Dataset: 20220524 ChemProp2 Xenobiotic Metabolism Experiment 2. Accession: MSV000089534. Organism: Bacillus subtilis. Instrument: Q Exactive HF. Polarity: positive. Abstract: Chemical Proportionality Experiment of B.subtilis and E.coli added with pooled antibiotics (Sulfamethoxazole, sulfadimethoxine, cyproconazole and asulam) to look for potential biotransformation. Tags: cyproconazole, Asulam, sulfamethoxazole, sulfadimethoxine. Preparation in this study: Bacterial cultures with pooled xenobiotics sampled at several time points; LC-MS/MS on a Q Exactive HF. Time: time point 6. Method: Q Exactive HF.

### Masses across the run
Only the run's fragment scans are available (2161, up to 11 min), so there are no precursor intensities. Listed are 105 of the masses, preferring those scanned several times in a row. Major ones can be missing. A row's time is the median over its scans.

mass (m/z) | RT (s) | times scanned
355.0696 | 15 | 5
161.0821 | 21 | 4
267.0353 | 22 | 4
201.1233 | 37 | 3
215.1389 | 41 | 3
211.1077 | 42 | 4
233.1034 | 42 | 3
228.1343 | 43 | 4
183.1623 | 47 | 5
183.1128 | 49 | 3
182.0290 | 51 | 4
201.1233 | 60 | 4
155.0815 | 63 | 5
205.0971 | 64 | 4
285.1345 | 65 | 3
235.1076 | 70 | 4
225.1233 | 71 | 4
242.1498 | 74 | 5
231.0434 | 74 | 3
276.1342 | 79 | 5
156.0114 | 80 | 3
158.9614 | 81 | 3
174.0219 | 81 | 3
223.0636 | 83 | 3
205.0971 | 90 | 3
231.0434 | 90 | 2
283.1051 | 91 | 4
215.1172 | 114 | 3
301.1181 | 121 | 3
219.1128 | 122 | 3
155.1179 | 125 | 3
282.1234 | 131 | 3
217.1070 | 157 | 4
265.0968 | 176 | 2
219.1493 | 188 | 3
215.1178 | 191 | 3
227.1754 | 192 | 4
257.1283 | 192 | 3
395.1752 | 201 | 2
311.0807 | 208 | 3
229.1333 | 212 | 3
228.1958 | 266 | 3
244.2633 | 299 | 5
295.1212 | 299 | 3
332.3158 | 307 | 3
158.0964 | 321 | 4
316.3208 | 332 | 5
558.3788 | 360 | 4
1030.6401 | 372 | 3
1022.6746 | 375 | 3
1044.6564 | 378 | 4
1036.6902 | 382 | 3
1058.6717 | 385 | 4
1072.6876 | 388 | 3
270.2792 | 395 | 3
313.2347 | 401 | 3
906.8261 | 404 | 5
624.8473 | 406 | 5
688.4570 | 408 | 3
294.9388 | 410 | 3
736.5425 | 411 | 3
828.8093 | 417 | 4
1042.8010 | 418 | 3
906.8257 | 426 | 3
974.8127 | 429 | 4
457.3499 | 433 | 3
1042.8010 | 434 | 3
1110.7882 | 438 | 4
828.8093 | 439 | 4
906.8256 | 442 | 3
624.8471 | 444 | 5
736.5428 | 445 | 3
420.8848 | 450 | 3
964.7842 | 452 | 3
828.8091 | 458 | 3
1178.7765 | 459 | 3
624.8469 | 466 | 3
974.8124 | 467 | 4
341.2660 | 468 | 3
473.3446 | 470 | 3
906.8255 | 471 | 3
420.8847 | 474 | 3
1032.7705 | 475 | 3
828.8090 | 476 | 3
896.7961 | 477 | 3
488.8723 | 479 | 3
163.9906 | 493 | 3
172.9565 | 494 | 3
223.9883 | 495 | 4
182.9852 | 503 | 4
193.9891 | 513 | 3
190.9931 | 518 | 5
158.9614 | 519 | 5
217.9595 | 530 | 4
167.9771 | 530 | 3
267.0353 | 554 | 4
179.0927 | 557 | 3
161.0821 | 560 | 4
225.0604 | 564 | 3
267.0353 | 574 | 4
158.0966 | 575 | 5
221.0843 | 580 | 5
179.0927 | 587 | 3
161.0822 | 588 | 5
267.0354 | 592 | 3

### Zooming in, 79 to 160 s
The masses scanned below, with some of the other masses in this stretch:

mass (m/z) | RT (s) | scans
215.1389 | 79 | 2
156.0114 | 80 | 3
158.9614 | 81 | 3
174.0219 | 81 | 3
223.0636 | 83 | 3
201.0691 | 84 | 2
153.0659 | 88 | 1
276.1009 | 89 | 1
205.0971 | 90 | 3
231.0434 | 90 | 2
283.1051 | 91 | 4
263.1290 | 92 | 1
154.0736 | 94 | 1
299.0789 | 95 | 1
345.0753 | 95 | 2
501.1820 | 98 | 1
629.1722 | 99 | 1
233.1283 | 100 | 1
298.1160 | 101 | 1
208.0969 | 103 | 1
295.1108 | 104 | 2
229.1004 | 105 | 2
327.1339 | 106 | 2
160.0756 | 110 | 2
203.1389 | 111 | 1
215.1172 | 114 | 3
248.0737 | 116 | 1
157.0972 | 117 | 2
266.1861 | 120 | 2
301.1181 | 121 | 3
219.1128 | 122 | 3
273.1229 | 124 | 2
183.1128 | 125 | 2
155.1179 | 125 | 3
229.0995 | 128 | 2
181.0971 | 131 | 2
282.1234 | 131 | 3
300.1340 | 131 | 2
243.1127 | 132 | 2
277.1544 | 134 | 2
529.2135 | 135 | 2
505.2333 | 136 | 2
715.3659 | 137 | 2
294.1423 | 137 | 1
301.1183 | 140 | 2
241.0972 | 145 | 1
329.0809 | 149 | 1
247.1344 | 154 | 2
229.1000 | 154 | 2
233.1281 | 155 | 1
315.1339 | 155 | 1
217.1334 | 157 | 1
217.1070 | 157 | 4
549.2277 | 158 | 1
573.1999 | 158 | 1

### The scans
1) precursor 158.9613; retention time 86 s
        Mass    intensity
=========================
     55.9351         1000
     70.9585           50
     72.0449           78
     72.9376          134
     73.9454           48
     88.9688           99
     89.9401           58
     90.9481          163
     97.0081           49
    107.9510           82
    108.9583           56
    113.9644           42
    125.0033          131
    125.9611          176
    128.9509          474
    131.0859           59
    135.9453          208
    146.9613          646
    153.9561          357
Likely salt cluster ion. (p = 0.80)

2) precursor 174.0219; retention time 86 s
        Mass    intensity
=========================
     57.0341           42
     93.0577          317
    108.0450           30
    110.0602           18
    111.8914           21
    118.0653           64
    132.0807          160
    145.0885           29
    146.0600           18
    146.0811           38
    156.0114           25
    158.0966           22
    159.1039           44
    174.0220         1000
[M+H]+ of C6H7NO3S, probably Sulfanilic acid, Nc1ccc(S(=O)(=O)O)cc1. (p = 0.72). Likely class: Benzene and substituted derivatives.
Ranked candidates for C6H7NO3S [M+H]+: Sulfanilic acid, Nc1ccc(S(=O)(=O)O)cc1, p=0.72 | Metanilic acid, Nc1cccc(S(=O)(=O)O)c1, p=0.11 | none of these, p=0.17
Peak formulas, by exact mass: 57.0341: C3H5O+ | 93.0577: C6H7N+• | 108.0450: C6H6NO+ | 110.0602: C6H8NO+ | 156.0114: C6H6NO2S+ | 174.0220: precursor

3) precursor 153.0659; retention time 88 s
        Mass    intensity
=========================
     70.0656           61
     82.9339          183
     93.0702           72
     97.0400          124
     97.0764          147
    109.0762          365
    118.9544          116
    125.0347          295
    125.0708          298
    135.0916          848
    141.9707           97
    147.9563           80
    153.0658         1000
Composition C7H9N2O2+; not identified further.

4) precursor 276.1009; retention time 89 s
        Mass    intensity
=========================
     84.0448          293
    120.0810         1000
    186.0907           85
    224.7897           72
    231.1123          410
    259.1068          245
Fragments with one fitting formula: 120.0810 C8H10N+, 84.0448 C4H6NO+. Often a marker: 120.0810 (phenylalanine immonium), 84.0448 (glutamate or glutamine fragment); isomers are possible.

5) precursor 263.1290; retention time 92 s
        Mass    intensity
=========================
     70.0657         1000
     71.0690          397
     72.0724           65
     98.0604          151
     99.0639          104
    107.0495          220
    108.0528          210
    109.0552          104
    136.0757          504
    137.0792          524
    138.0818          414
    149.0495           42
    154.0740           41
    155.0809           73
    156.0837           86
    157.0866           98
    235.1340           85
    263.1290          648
Fragments with one fitting formula: 107.0495 C7H7O+, 98.0604 C5H8NO+.

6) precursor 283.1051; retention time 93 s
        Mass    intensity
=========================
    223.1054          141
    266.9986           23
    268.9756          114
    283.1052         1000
Composition C14H16N2NaO3+; not identified further. Another ion of the same compound would help confirm this.

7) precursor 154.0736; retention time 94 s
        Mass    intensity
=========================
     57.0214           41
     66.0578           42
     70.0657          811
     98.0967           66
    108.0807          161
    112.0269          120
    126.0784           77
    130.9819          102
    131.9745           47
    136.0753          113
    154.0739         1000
Losses from the precursor: C3H6 to 112.0269. Fragments with one fitting formula: 108.0807 C7H10N+.

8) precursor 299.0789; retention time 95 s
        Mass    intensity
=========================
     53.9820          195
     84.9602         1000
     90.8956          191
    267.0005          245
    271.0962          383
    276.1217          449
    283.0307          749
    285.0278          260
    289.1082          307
Ion formula probably C14H16KN2O3+. Another ion of the same compound would help confirm this.

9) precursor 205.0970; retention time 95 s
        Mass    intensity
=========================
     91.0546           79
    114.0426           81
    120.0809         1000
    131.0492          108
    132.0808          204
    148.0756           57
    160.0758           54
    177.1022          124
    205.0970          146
Tentatively O=C1CNC(=O)C(Cc2ccccc2)N1 or a related isomer (C11H12N2O2, [M+H]+). (p = 0.58).
Peak formulas, by exact mass: 91.0546: C7H7+ | 120.0809: C8H10N+ | 131.0492: C9H7O+ | 132.0808: C9H10N+ | 148.0756: C9H10NO+ | 160.0758: C10H10NO+ | 177.1022: C10H13N2O+ | 205.0970: precursor

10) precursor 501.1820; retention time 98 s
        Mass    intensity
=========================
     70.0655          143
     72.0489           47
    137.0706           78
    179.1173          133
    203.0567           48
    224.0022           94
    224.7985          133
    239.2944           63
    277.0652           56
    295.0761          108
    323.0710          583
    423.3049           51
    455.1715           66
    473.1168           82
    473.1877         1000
Losses from the precursor: CO to 473.1877. Fragments with one fitting formula: 137.0706 C7H9N2O+, 70.0655 C4H8N+.

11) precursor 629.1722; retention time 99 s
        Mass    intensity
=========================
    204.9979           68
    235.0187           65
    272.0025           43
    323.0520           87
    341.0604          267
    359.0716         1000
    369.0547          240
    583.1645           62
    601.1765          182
Ranked ion formulas (unconfirmed): C28H29N4O13+, score 0.11.

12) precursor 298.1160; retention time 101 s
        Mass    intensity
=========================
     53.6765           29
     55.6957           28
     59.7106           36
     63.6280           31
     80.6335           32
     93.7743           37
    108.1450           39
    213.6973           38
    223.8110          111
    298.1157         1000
Composition C14H17N3NaO3+; not identified further. Another ion of the same compound would help confirm this.

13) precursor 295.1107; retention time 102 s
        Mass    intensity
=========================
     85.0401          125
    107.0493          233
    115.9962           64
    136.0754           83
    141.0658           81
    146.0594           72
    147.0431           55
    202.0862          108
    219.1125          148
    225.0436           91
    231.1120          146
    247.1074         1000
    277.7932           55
Likely CSCCC1NC(=O)C(Cc2ccc(O)cc2)NC1=O or a close isomer (C14H18N2O3S, [M+H]+). (p = 0.76).
Peak formulas, by exact mass: 85.0401: C3H5N2O+ | 107.0493: C7H7O+ | 136.0754: C8H10NO+ | 141.0658: C6H9N2O2+ | 146.0594: C9H8NO+ | 202.0862: C12H12NO2+ | 219.1125: C12H15N2O2+ | 247.1074: C13H15N2O3+

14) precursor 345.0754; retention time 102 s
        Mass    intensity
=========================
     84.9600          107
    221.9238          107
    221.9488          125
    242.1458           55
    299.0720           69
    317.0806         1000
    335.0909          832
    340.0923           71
Ion formula probably C21H13O5+. Much of the strong signal is not assigned to this ion.

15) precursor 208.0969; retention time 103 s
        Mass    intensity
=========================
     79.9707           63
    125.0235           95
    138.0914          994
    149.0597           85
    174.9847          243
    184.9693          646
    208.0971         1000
C11H14NO3+; most likely C11H13NO3 as [M+H]+. No structure assigned. This scan alone may not settle the call. (p = 0.73).
Peak formulas, by exact mass: 125.0235: C6H5O3+ | 138.0914: C8H12NO+ | 149.0597: C9H9O2+ | 208.0971: precursor

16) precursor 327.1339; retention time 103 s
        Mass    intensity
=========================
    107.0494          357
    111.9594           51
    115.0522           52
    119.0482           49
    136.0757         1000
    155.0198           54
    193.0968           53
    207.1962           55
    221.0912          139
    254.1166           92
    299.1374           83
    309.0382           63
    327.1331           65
Likely O=C1NC(Cc2ccc(O)cc2)C(=O)NC1Cc1ccc(O)cc1 or a close isomer (C18H18N2O4, [M+H]+). (p = 0.77). Likely class: Carboxylic acids and derivatives.
Peak formulas, by exact mass: 107.0494: C7H7O+ | 136.0757: C8H10NO+ | 193.0968: C10H13N2O2+ | 327.1331: precursor

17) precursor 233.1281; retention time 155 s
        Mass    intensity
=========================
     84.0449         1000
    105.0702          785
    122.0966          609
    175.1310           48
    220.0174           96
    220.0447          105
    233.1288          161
[M+H]+ of C13H16N2O2, probably 5-oxo-N-(2-phenylethyl)pyrrolidine-2-carboxamide, O=C1CCC(C(=O)NCCc2ccccc2)N1. (p = 0.75).
Ranked candidates for C13H16N2O2 [M+H]+: 5-oxo-N-(2-phenylethyl)pyrrolidine-2-carboxamide, O=C1CCC(C(=O)NCCc2ccccc2)N1, p=0.75 | none of these, p=0.25
Peak formulas, by exact mass: 84.0449: C4H6NO+ | 105.0702: C8H9+ | 122.0966: C8H12N+ | 233.1288: precursor

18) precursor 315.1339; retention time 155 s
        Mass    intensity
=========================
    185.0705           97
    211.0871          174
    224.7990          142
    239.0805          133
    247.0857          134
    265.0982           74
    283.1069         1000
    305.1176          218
C17H19N2O4+; most likely C17H18N2O4 as [M+H]+. No structure assigned.

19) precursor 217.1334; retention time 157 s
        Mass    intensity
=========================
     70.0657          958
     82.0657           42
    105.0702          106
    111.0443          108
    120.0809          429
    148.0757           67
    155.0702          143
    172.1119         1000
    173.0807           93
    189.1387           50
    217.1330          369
C13H17N2O+; most likely C13H16N2O as [M+H]+. No structure assigned. (p = 0.76).
Peak formulas, by exact mass: 70.0657: C4H8N+ | 82.0657: C5H8N+ | 105.0702: C8H9+ | 120.0809: C8H10N+ | 148.0757: C9H10NO+ | 172.1119: C12H14N+ | 189.1387: C12H17N2+ | 217.1330: precursor

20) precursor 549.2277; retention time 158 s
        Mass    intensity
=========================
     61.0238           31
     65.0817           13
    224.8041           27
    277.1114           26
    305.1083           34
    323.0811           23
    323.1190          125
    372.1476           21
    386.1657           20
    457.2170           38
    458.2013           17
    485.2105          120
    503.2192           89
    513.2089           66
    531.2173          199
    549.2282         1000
Losses from the precursor: H2O to 531.2173.

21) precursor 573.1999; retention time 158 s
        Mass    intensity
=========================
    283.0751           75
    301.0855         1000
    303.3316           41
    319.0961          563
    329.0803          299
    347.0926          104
Ranked ion formulas (unconfirmed): C33H30N2NaO6+, score 0.13.

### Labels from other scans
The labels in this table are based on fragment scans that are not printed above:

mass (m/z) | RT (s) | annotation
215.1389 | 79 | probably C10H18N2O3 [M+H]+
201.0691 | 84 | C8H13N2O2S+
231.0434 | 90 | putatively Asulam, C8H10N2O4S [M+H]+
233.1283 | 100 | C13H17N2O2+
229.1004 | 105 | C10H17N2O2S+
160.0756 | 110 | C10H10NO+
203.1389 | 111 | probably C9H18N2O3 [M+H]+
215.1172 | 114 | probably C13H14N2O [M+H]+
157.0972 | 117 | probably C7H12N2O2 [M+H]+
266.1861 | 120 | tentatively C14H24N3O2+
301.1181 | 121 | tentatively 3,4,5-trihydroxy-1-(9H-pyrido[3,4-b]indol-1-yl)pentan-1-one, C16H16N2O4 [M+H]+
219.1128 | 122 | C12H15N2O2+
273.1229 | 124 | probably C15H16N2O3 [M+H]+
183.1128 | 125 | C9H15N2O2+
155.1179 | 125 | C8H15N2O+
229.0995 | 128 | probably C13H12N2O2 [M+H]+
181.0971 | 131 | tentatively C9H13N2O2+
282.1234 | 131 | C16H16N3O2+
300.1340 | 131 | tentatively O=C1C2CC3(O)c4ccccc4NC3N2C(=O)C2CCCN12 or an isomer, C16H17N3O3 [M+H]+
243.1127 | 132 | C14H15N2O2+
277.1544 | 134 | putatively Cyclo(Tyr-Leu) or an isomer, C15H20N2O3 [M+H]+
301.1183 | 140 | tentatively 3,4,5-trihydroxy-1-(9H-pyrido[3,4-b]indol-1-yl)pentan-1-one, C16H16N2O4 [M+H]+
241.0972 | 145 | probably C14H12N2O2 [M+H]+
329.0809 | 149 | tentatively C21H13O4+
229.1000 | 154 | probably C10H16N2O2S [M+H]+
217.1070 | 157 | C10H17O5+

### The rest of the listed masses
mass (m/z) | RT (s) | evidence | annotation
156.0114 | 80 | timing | probably [M+H-H2O]+ of the molecule that gives 174.0219 (likely Sulfanilic acid), usually a lab contaminant
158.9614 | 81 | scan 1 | probably a salt cluster ion
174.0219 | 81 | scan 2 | likely Sulfanilic acid, C6H7NO3S [M+H]+, usually a lab contaminant
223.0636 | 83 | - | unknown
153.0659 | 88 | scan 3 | probably C7H9N2O2+
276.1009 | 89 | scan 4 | unknown
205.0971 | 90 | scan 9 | tentatively O=C1CNC(=O)C(Cc2ccccc2)N1 or an isomer, C11H12N2O2 [M+H]+
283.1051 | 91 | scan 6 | probably C14H16N2NaO3+
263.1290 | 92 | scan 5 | unknown
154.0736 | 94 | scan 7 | unknown
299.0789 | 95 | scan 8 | tentatively C14H16KN2O3+
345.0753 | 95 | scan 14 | tentatively C21H13O5+ (the spectrum may be mixed)
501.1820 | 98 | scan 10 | unknown
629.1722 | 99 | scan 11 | unknown
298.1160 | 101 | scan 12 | probably C14H17N3NaO3+
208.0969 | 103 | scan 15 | probably C11H13NO3 [M+H]+
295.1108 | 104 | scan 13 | likely CSCCC1NC(=O)C(Cc2ccc(O)cc2)NC1=O or an isomer, C14H18N2O3S [M+H]+
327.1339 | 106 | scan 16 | likely O=C1NC(Cc2ccc(O)cc2)C(=O)NC1Cc1ccc(O)cc1 or an isomer, C18H18N2O4 [M+H]+
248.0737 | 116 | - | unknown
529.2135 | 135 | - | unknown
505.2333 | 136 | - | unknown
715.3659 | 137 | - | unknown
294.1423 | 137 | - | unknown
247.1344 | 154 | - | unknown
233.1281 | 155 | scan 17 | likely 5-oxo-N-(2-phenylethyl)pyrrolidine-2-carboxamide, C13H16N2O2 [M+H]+
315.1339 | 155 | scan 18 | probably C17H18N2O4 [M+H]+
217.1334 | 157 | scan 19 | probably C13H16N2O [M+H]+
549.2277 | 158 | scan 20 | unknown
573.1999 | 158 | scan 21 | unknown

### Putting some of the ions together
- At 81 s, 2 masses probably come from one molecule, likely Sulfanilic acid (C6H7NO3S), usually a lab contaminant: 174.0219 [M+H]+ and 156.0114 [M+H-H2O]+.